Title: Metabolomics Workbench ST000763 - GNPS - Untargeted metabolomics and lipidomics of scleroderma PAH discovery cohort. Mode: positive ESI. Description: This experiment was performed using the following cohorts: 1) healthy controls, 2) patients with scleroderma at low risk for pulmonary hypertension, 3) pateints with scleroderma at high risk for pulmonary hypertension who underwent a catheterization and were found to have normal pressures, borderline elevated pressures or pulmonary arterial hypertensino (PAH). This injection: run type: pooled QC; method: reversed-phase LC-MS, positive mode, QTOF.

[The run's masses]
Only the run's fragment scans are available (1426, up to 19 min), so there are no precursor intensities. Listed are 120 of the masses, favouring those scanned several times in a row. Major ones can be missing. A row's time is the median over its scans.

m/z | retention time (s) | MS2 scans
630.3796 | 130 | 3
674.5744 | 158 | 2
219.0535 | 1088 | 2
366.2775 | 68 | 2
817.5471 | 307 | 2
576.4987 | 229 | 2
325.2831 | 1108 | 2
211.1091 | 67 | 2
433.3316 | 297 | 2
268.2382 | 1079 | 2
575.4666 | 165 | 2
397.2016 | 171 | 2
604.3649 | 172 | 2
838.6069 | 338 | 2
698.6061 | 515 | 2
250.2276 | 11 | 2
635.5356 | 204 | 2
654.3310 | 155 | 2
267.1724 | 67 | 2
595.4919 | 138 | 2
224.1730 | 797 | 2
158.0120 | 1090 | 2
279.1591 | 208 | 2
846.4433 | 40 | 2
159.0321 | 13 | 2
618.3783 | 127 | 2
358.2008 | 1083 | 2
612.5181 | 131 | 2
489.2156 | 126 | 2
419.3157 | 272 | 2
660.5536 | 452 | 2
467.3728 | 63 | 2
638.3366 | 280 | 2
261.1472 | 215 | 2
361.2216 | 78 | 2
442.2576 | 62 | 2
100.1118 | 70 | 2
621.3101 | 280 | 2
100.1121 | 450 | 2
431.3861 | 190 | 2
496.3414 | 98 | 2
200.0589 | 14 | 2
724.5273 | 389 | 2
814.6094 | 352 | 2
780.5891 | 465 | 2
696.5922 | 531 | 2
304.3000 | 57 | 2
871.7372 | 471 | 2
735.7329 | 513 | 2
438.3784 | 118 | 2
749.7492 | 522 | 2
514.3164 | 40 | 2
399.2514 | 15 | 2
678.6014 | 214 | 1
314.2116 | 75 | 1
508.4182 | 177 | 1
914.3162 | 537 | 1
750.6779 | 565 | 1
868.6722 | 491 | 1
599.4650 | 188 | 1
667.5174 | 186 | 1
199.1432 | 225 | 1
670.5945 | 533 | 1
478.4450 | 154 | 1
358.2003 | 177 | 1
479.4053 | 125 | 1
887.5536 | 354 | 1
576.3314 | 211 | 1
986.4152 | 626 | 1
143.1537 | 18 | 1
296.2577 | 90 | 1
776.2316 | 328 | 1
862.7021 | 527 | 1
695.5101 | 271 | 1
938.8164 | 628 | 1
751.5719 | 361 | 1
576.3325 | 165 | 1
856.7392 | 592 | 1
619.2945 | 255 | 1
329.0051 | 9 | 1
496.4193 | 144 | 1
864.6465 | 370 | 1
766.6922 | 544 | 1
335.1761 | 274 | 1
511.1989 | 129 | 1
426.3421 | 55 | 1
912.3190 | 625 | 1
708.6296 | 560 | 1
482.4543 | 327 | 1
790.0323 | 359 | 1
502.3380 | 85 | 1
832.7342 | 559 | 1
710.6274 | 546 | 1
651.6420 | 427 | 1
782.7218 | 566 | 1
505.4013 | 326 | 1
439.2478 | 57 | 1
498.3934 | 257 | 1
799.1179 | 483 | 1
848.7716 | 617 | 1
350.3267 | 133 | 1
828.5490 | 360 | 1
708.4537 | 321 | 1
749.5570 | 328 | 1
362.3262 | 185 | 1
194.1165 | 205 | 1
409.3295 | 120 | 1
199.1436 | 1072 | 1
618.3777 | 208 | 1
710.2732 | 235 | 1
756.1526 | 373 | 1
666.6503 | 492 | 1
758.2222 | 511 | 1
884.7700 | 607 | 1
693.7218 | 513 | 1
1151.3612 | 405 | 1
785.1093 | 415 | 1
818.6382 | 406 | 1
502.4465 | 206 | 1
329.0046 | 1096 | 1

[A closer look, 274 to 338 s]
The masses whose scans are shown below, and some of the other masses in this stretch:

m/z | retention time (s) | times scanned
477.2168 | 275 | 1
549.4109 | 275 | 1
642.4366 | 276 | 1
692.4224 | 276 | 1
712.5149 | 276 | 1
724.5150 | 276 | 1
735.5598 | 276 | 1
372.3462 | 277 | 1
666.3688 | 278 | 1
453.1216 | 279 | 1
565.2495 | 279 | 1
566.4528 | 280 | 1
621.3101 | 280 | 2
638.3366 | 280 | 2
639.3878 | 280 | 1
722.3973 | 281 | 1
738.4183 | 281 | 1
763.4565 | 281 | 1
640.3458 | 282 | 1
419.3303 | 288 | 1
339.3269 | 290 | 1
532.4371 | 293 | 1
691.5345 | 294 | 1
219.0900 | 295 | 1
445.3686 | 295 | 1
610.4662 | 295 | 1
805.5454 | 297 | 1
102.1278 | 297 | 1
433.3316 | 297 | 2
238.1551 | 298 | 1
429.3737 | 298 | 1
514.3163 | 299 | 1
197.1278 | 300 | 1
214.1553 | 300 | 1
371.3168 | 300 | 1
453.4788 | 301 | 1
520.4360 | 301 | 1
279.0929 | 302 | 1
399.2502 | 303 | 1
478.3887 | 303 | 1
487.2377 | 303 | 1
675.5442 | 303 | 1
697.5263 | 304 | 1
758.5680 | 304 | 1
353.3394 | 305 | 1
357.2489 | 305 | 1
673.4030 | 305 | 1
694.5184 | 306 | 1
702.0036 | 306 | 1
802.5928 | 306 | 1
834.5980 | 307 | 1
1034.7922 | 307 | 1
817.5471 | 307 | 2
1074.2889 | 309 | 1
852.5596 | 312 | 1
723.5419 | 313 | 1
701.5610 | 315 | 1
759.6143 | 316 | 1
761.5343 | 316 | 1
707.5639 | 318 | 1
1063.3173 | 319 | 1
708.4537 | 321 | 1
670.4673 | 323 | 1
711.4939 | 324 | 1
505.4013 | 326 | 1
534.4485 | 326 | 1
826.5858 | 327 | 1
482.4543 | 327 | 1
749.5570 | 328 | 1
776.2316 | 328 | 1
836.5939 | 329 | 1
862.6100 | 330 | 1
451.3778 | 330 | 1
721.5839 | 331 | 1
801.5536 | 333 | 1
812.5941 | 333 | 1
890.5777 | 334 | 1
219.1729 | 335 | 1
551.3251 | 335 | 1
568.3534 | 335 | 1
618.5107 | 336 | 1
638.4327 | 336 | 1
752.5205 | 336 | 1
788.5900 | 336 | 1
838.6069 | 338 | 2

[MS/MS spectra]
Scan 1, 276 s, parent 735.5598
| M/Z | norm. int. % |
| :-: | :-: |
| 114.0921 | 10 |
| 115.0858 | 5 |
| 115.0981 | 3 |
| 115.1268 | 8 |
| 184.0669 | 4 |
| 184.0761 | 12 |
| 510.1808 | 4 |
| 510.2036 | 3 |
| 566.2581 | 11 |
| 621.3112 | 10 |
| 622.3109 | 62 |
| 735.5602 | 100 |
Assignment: Small ions: 115.0858 C5H11N2O+, 114.0921 C6H12NO+.

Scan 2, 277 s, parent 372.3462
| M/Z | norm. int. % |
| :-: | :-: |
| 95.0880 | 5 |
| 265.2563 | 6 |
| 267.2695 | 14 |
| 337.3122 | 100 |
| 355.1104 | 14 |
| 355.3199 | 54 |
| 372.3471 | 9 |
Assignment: Formula candidates: C22H46NO3+ 0.88. Under C22H46NO3+: assigned ions: 355.3199 C22H43O3+, 337.3122 C22H41O2+, 267.2695 C18H35O+. Neutral losses: NH3 to 355.3199.

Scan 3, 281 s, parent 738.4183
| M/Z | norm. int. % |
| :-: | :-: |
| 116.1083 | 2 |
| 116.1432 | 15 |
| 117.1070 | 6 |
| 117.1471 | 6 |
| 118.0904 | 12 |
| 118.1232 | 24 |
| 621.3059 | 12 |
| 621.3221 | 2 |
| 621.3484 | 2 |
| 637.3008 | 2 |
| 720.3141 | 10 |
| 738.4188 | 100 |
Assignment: Small ions: 118.1232 C6H16NO+, 116.1432 C7H18N+.

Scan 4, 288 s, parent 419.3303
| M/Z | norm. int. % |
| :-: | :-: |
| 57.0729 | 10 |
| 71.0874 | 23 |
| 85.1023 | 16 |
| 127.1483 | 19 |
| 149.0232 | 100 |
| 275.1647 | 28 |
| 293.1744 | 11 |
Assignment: Formula candidates: C23H48O4P+ 0.23. Small ions: 127.1483 C9H19+, 85.1023 C6H13+.

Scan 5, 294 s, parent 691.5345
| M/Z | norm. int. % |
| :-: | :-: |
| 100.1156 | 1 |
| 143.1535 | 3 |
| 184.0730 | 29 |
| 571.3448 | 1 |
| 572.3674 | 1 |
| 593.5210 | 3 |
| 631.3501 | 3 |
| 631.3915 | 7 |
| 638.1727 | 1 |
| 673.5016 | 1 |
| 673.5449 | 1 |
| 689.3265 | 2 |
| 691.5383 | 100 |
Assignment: Likely the lipid SM 32:1;O3 (C37H75N2O7P, [M+H]+). This scan alone may not settle the call. Estimated probability 0.77.
Annotated peaks: m/z 691.5383 C37H76N2O7P+ precursor; m/z 184.0730 C5H15NO4P+; m/z 143.1535 C8H19N2+

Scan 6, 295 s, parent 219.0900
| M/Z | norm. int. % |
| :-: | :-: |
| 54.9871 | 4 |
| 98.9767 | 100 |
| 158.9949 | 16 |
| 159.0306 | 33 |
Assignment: Reads as metal adduct ion. Estimated probability 0.71.

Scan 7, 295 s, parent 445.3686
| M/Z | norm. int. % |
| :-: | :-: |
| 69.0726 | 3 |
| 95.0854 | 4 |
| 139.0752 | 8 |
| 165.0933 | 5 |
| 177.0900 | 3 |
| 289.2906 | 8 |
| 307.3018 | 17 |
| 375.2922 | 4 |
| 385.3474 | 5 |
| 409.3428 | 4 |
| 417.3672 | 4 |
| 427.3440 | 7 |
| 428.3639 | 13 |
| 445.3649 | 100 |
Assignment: Ion formula probably C29H49O3+. Estimated probability 0.81.
Chance of each structure for C29H48O3 [M+H]+: Cc1c(C)c2c(c(C)c1O)C(=O)CC(C)(CCCC(C)CCCC(C)CCCC(C)C)O2, p=0.08; Cc1c(C)c2c(c(C)c1O)CC(=O)C(C)(CCCC(C)CCCC(C)CCCC(C)C)O2, p=0.04; something else, p=0.88
Annotated peaks: m/z 445.3649 C29H49O3+ precursor; m/z 428.3639 C29H48O2+•; m/z 385.3474 C27H45O+ loss of C2H4O2; m/z 307.3018 C21H39O+; m/z 289.2906 C21H37+; m/z 177.0900 C11H13O2+; m/z 139.0752 C8H11O2+; m/z 95.0854 C7H11+

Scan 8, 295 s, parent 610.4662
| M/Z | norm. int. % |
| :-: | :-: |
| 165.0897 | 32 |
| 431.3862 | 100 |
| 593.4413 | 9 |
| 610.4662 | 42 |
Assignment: Tentatively Cc1c(C)c2c(c(C)c1OC1OC(CO)C(O)C(O)C1O)CCC(C)(CCCC(C)CCCC(C)CCCC(C)C)O2 or a related isomer (C35H60O7, [M+NH4]+). Estimated probability 0.68. Class: Prenol lipids.
Annotated peaks: m/z 610.4662 C35H64NO7+ precursor; m/z 593.4413 C35H61O7+ loss of NH3; m/z 431.3862 C29H51O2+

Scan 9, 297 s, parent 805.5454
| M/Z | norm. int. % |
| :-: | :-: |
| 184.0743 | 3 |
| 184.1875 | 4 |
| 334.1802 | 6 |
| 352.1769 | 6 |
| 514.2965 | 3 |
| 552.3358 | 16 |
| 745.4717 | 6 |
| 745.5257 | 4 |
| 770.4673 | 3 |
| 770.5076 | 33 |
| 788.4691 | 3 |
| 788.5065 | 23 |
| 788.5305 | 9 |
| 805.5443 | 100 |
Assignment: Neutral losses: H2O + NH3 to 770.5076, C2H4O2 to 745.5257.

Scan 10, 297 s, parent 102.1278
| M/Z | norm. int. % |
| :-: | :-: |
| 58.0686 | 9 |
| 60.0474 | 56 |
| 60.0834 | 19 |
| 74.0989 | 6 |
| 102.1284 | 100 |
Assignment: Ion formula probably C6H16N+.

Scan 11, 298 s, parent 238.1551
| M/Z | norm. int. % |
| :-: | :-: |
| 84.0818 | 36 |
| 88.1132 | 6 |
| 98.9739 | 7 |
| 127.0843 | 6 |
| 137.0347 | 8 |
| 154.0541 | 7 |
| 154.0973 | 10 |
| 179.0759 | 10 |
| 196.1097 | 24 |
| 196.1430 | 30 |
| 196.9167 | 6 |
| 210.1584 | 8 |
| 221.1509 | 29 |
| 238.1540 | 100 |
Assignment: Ion formula probably C12H20N3O2+. This scan alone may not settle the call. Estimated probability 0.74.
Annotated peaks: m/z 238.1540 C12H20N3O2+ precursor; m/z 221.1509 C12H19N3O+•; m/z 196.1430 C10H18N3O+ loss of C2H2O; m/z 154.0973 C7H12N3O+ loss of C5H8O; m/z 137.0347 C6H5N2O2+; m/z 88.1132 C5H14N+; m/z 84.0818 C5H10N+

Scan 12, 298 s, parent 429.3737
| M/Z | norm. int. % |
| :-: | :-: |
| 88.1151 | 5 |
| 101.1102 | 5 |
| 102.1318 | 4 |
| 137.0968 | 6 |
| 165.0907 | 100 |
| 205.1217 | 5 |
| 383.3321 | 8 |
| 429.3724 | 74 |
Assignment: Ion formula C29H49O2+; adduct and structure open. This scan alone may not settle the call. Estimated probability 0.96.
Annotated peaks: m/z 429.3724 C29H49O2+ precursor; m/z 383.3321 C27H43O+ loss of C2H6O; m/z 205.1217 C13H17O2+; m/z 165.0907 C10H13O2+; m/z 137.0968 C9H13O+

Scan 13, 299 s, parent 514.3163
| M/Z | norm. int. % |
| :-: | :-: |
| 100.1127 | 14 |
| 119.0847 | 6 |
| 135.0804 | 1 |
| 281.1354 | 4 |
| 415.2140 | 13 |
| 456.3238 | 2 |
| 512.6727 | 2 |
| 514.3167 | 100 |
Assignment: Ion formula probably C30H44NO6+. This scan alone may not settle the call. Estimated probability 0.77.
Annotated peaks: m/z 514.3167 C30H44NO6+ precursor; m/z 456.3238 C29H44O4+•; m/z 135.0804 C9H11O+; m/z 119.0847 C9H11+; m/z 100.1127 C6H14N+

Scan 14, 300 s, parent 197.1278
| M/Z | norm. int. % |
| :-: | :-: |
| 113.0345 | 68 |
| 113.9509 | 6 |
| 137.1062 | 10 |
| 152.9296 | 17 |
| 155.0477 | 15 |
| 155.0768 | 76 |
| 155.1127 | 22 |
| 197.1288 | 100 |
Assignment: Ion formula probably C10H17N2O2+. This scan alone may not settle the call.

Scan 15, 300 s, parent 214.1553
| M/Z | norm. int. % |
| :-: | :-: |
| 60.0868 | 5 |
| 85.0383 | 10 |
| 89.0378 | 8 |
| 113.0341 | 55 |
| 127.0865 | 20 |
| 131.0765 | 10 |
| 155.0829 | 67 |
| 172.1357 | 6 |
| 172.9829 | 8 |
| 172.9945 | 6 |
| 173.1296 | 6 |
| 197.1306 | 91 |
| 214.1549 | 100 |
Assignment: Ion formula probably C10H20N3O2+. This scan alone may not settle the call.

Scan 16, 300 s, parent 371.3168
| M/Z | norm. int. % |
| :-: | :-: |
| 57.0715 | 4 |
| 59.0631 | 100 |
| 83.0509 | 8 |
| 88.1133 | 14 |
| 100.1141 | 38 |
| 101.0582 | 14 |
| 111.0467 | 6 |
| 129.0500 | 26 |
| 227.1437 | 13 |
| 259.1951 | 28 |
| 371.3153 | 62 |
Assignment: Ion formula C22H43O4+; adduct and structure open. This scan alone may not settle the call.

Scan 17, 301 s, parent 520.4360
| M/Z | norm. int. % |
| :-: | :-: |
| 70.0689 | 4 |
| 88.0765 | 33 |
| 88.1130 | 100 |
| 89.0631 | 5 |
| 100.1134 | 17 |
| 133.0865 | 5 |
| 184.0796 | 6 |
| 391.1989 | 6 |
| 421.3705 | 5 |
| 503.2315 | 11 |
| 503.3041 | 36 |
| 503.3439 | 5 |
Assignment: Ion formula probably C30H59NNaO4+. This ion alone may not settle the call. Estimated probability 0.52.
Annotated peaks: m/z 421.3705 C27H49O3+; m/z 88.1130 C5H14N+; m/z 88.0765 C4H10NO+

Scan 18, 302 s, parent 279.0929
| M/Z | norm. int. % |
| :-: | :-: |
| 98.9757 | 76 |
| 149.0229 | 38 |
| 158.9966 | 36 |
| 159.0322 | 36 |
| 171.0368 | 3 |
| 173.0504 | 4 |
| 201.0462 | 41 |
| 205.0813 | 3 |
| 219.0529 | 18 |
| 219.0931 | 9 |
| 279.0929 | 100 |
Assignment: Ion formula C18H16OP+; adduct and structure open. Some main peaks are unassigned, so the spectrum may be mixed.

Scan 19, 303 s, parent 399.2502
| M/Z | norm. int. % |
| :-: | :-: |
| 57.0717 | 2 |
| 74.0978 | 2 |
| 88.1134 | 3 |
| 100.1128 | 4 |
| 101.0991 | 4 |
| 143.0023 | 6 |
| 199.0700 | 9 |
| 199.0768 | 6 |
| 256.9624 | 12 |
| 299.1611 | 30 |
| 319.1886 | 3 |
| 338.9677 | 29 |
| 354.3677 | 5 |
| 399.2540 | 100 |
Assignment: [M+H]+ of C18H39O7P: Tri(butoxyethyl)phosphate, CCCCOCCOP(=O)(OCCOCCCC)OCCOCCCC, or an isomer much like it.

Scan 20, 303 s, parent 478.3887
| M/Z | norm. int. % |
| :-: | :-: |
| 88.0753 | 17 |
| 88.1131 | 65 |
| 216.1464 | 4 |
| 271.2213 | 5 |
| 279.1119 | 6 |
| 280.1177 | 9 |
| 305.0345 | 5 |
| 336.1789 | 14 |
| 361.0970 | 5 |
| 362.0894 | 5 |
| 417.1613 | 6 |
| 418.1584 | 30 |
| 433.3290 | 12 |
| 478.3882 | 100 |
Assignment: Ion formula probably C29H52NO4+. Estimated probability 0.54.
Annotated peaks: m/z 478.3882 C29H52NO4+ precursor; m/z 433.3290 C27H45O4+ loss of C2H7N; m/z 88.1131 C5H14N+; m/z 88.0753 C4H10NO+

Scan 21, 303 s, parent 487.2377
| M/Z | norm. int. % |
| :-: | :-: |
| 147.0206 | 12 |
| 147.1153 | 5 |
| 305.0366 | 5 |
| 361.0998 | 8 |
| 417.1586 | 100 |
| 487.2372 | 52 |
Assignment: Likely formula C24H40O6P2 ([M+H]+, ion C24H41O6P2+). Estimated probability 0.78.
Chance of each structure for C24H40O6P2 [M+H]+: CC(C)(C)COP1OCC2(CO1)COP(Oc1ccc(C(C)(C)C)cc1C(C)(C)C)OC2 (in silico), p=0.20; something else, p=0.80
Annotated peaks: m/z 487.2372 C24H41O6P2+ precursor; m/z 417.1586 C19H31O6P2+ loss of C5H10; m/z 147.0206 C5H8O3P+

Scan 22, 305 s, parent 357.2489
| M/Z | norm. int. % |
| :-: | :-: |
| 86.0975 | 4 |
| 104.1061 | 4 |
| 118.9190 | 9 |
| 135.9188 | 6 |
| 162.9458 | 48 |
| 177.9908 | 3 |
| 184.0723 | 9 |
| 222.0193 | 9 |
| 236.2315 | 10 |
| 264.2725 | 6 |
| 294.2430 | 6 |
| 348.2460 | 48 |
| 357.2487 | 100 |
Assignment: Small ions: 104.1061 C5H14NO+, 86.0975 C5H12N+.

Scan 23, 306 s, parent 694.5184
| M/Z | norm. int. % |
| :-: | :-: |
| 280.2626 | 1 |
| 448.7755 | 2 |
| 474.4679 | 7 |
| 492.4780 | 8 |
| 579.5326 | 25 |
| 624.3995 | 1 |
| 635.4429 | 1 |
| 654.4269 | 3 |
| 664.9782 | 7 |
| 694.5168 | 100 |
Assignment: Formula candidates: C40H73NO6P+ 0.32.

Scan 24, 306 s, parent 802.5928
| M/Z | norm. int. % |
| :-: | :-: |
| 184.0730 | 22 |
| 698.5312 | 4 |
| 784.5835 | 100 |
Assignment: Ion formula probably C44H85NO9P+. This scan alone may not settle the call. Estimated probability 0.70.
Annotated peaks: m/z 784.5835 C44H83NO8P+ loss of H2O; m/z 184.0730 C5H15NO4P+

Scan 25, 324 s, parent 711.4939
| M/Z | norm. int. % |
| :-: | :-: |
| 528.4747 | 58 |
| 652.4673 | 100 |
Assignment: Ion formula probably C42H67N2O7+. This ion alone may not settle the call. Estimated probability 0.81.
Annotated peaks: m/z 652.4673 C41H64O6+•

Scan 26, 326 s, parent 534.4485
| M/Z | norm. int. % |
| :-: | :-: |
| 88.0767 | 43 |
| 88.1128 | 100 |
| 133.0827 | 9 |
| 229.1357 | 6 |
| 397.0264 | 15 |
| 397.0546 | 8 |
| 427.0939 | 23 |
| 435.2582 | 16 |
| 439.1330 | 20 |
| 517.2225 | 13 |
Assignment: Ion formula probably C33H60NO4+. This scan alone may not settle the call. Estimated probability 0.73.
Annotated peaks: m/z 88.1128 C5H14N+; m/z 88.0767 C4H10NO+

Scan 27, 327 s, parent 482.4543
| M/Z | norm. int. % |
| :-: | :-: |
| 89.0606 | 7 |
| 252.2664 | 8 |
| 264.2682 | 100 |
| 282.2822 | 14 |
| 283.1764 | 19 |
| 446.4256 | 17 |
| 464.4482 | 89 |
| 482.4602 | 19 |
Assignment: A weak lead: Cer 30:1;O2, C30H59NO3, [M+H]+. This scan alone may not settle the call. Estimated probability 0.53.
Annotated peaks: m/z 482.4602 C30H60NO3+ precursor; m/z 464.4482 C30H58NO2+ loss of H2O; m/z 264.2682 C18H34N+

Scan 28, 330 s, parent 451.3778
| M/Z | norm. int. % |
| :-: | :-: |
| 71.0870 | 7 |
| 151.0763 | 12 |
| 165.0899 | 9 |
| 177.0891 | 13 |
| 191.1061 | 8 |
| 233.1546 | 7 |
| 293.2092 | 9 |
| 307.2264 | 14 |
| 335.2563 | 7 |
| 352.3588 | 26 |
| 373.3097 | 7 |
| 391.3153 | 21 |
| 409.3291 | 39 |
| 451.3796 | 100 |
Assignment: Neutral losses: C3H6 to 409.3291.

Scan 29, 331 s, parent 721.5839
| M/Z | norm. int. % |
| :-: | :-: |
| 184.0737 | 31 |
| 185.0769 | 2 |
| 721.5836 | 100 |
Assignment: Likely formula C39H81N2O7P ([M+H]+, ion C39H82N2O7P+). Estimated probability 0.74.
Annotated peaks: m/z 721.5836 C39H82N2O7P+ precursor; m/z 184.0737 C5H15NO4P+

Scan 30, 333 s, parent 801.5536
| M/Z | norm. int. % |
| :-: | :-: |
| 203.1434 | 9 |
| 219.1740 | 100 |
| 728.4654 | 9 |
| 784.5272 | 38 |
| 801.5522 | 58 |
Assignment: [M+NH4]+ of C48H69N3O6; best candidate, uncertain: Irganox 3114, CC(C)(C)c1cc(Cn2c(=O)n(Cc3cc(C(C)(C)C)c(O)c(C(C)(C)C)c3)c(=O)n(Cc3cc(C(C)(C)C)c(O)c(C(C)(C)C)c3)c2=O)cc(C(C)(C)C)c1O. Estimated probability 0.66. Class: Benzene and substituted derivatives.
Chance of each structure for C48H69N3O6 [M+NH4]+: Irganox 3114, CC(C)(C)c1cc(Cn2c(=O)n(Cc3cc(C(C)(C)C)c(O)c(C(C)(C)C)c3)c(=O)n(Cc3cc(C(C)(C)C)c(O)c(C(C)(C)C)c3)c2=O)cc(C(C)(C)C)c1O, p=0.66; something else, p=0.34
Annotated peaks: m/z 801.5522 C48H73N4O6+ precursor; m/z 784.5272 C48H70N3O6+ loss of NH3; m/z 728.4654 C44H62N3O6+ loss of C4H11N; m/z 219.1740 C15H23O+; m/z 203.1434 C14H19O+

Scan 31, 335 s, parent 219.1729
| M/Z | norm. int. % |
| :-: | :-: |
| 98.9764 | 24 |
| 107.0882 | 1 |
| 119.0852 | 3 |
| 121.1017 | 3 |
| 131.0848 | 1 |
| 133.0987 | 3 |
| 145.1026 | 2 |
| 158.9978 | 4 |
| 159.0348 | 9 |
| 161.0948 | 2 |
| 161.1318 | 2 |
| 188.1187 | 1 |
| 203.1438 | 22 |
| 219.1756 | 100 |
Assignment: Ion formula C15H23O+; adduct and structure open.

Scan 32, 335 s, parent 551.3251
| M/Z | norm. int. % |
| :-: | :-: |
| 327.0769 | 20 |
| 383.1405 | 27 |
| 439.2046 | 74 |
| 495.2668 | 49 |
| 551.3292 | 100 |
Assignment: [M+H]+ of C34H47O4P; best candidate, uncertain: bis(2,4-ditert-butylphenyl) phenyl phosphate, CC(C)(C)c1ccc(OP(=O)(Oc2ccccc2)Oc2ccc(C(C)(C)C)cc2C(C)(C)C)c(C(C)(C)C)c1. Estimated probability 0.55.
Chance of each structure for C34H47O4P [M+H]+: bis(2,4-ditert-butylphenyl) phenyl phosphate, CC(C)(C)c1ccc(OP(=O)(Oc2ccccc2)Oc2ccc(C(C)(C)C)cc2C(C)(C)C)c(C(C)(C)C)c1, p=0.55; something else, p=0.45
Annotated peaks: m/z 551.3292 C34H48O4P+ precursor; m/z 495.2668 C30H40O4P+ loss of C4H8; m/z 439.2046 C26H32O4P+; m/z 383.1405 C22H24O4P+; m/z 327.0769 C18H16O4P+

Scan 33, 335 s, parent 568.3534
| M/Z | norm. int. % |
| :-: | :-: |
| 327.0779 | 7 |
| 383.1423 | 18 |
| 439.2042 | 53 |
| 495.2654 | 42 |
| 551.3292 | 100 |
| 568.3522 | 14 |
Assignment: Comes out with scan 32, and together they fit one molecule, C34H47O4P, as [M+H]+ there and [M+NH4]+ here. So this ion is probably C34H51NO4P+.
Chance of each structure for C34H47O4P [M+NH4]+: bis(2,4-ditert-butylphenyl) phenyl phosphate, CC(C)(C)c1ccc(OP(=O)(Oc2ccccc2)Oc2ccc(C(C)(C)C)cc2C(C)(C)C)c(C(C)(C)C)c1, p=0.22; CC(C)(C)c1ccc(OP(=O)(Oc2ccc(C(C)(C)C)cc2)Oc2ccc(C(C)(C)C)cc2C(C)(C)C)cc1 (in silico), p=0.12; something else, p=0.66
Annotated peaks: m/z 568.3522 C34H51NO4P+ precursor; m/z 551.3292 C34H48O4P+ loss of NH3; m/z 495.2654 C30H40O4P+ loss of C4H11N; m/z 439.2042 C26H32O4P+; m/z 383.1423 C22H24O4P+; m/z 327.0779 C18H16O4P+

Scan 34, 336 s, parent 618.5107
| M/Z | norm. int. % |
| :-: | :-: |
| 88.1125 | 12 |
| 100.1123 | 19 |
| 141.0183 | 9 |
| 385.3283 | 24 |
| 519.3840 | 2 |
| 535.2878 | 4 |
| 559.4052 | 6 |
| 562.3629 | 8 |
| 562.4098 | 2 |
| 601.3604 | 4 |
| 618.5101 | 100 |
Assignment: Small ions: 100.1123 C6H14N+, 88.1125 C5H14N+.

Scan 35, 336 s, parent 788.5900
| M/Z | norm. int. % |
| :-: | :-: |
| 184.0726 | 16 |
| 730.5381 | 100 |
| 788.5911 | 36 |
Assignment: Ion formula probably C42H83N3O8P+. Estimated probability 0.58.
Chance of each structure for C42H82N3O8P [M+H]+: CCCCCCCCCCCCCCCC(=O)OCC(COP(=O)([O-])OCC[N+](C)(C)C)OC(=O)CCCCCCCCCCCCC1(CCCC)N=N1, p=0.14; CCCCCCCCCCCCCCCCCC(=O)OCC(COP(=O)([O-])OCC[N+](C)(C)C)OC(=O)CCCCCCCCCCC1(CCCC)N=N1, p=0.05; CCCCCCCCCCCCCCCCCC(=O)OCC(COP(=O)([O-])OCC[N+](C)(C)C)OC(=O)CCCCC1(CCCCCCCCCC)N=N1, p=0.03; something else, p=0.78
Annotated peaks: m/z 788.5911 C42H83N3O8P+ precursor; m/z 730.5381 C40H77NO8P+ loss of C2H6N2

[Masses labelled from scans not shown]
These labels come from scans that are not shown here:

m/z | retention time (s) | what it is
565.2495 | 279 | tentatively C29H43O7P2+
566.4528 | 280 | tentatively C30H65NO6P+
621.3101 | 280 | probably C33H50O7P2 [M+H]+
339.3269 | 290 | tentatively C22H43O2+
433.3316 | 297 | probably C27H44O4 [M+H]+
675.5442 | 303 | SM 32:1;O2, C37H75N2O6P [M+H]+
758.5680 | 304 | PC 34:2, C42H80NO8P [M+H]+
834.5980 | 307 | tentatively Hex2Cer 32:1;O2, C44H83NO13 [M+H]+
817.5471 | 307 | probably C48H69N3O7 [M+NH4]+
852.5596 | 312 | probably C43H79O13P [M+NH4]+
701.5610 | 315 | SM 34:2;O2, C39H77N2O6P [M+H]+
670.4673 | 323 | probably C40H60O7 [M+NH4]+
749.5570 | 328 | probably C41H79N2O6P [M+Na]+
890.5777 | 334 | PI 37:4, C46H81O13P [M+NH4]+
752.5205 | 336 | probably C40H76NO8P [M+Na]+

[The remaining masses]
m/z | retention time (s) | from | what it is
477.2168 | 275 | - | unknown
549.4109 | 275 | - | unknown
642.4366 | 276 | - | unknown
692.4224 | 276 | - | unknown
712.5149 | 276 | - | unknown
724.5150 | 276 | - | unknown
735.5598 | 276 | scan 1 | unknown
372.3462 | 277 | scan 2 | unknown
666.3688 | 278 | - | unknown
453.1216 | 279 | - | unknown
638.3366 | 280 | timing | probably [M+NH4]+ of the molecule that gives 621.3101 (C33H50O7P2)
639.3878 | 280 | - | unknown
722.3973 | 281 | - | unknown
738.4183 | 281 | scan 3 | unknown
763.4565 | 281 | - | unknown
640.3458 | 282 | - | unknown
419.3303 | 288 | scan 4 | unknown
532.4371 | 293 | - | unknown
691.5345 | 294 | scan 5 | likely SM 32:1;O3, C37H75N2O7P [M+H]+
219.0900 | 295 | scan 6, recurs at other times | probably a metal adduct ion (perhaps background, or a peak's tail)
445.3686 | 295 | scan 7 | tentatively C29H49O3+
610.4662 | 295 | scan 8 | tentatively Cc1c(C)c2c(c(C)c1OC1OC(CO)C(O)C(O)C1O)CCC(C)(CCCC(C)CCCC(C)CCCC(C)C)O2 or an isomer, C35H60O7 [M+NH4]+
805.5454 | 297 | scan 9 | unknown
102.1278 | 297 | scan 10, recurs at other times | tentatively C6H16N+ (perhaps background, or a peak's tail)
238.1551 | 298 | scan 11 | tentatively C12H20N3O2+
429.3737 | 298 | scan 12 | probably C29H49O2+
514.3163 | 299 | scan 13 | tentatively C30H44NO6+
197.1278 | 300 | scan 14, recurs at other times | tentatively C10H17N2O2+ (perhaps background, or a peak's tail)
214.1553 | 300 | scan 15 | tentatively C10H20N3O2+
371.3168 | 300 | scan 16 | probably C22H43O4+
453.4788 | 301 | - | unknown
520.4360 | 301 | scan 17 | tentatively C30H59NNaO4+
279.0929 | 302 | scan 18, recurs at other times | probably C18H16OP+ (the spectrum may be mixed) (perhaps background, or a peak's tail)
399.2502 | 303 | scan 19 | likely Tri(butoxyethyl)phosphate or an isomer, C18H39O7P [M+H]+, usually a lab contaminant
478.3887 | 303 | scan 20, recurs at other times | tentatively C29H52NO4+ (perhaps background, or a peak's tail)
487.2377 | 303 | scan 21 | probably C24H40O6P2 [M+H]+
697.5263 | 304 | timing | probably [M+Na]+ of the molecule that gives 675.5442 (SM 32:1;O2)
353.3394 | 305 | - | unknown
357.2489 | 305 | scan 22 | unknown
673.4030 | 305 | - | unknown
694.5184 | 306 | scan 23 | unknown
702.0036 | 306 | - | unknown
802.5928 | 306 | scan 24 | tentatively C44H85NO9P+
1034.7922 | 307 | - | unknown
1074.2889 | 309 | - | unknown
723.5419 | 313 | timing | probably [M+Na]+ of the molecule that gives 701.5610 (SM 34:2;O2)
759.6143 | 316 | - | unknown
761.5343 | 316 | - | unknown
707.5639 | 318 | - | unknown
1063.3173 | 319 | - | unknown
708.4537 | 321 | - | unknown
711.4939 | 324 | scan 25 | tentatively C42H67N2O7+
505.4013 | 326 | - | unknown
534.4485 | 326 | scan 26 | tentatively C33H60NO4+
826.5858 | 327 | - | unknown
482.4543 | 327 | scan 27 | tentatively Cer 30:1;O2, C30H59NO3 [M+H]+
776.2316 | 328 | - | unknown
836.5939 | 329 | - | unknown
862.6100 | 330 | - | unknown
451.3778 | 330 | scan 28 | unknown
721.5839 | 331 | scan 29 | probably C39H81N2O7P [M+H]+
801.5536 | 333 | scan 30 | tentatively Irganox 3114, C48H69N3O6 [M+NH4]+, usually a lab contaminant
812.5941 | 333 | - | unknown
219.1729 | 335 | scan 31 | probably C15H23O+
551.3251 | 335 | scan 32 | tentatively bis(2,4-ditert-butylphenyl) phenyl phosphate, C34H47O4P [M+H]+, usually a lab contaminant
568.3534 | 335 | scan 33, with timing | probably [M+NH4]+ of the molecule that gives 551.3251 (tentatively bis(2,4-ditert-butylphenyl) phenyl phosphate), usually a lab contaminant
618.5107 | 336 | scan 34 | unknown
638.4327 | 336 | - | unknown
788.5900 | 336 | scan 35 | tentatively C42H83N3O8P+
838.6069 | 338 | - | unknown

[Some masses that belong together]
- At 280 s, 2 masses probably come from one molecule, C33H50O7P2: 621.3101 [M+H]+ and 638.3366 [M+NH4]+.
- At 303 s, 2 masses probably come from one molecule, SM 32:1;O2 (C37H75N2O6P): 675.5442 [M+H]+ and 697.5263 [M+Na]+.
- At 315 s, 2 masses probably come from one molecule, SM 34:2;O2 (C39H77N2O6P): 701.5610 [M+H]+ and 723.5419 [M+Na]+.
- At 335 s, 2 masses probably come from one molecule, tentatively bis(2,4-ditert-butylphenyl) phenyl phosphate (C34H47O4P), usually a lab contaminant: 551.3251 [M+H]+ and 568.3534 [M+NH4]+.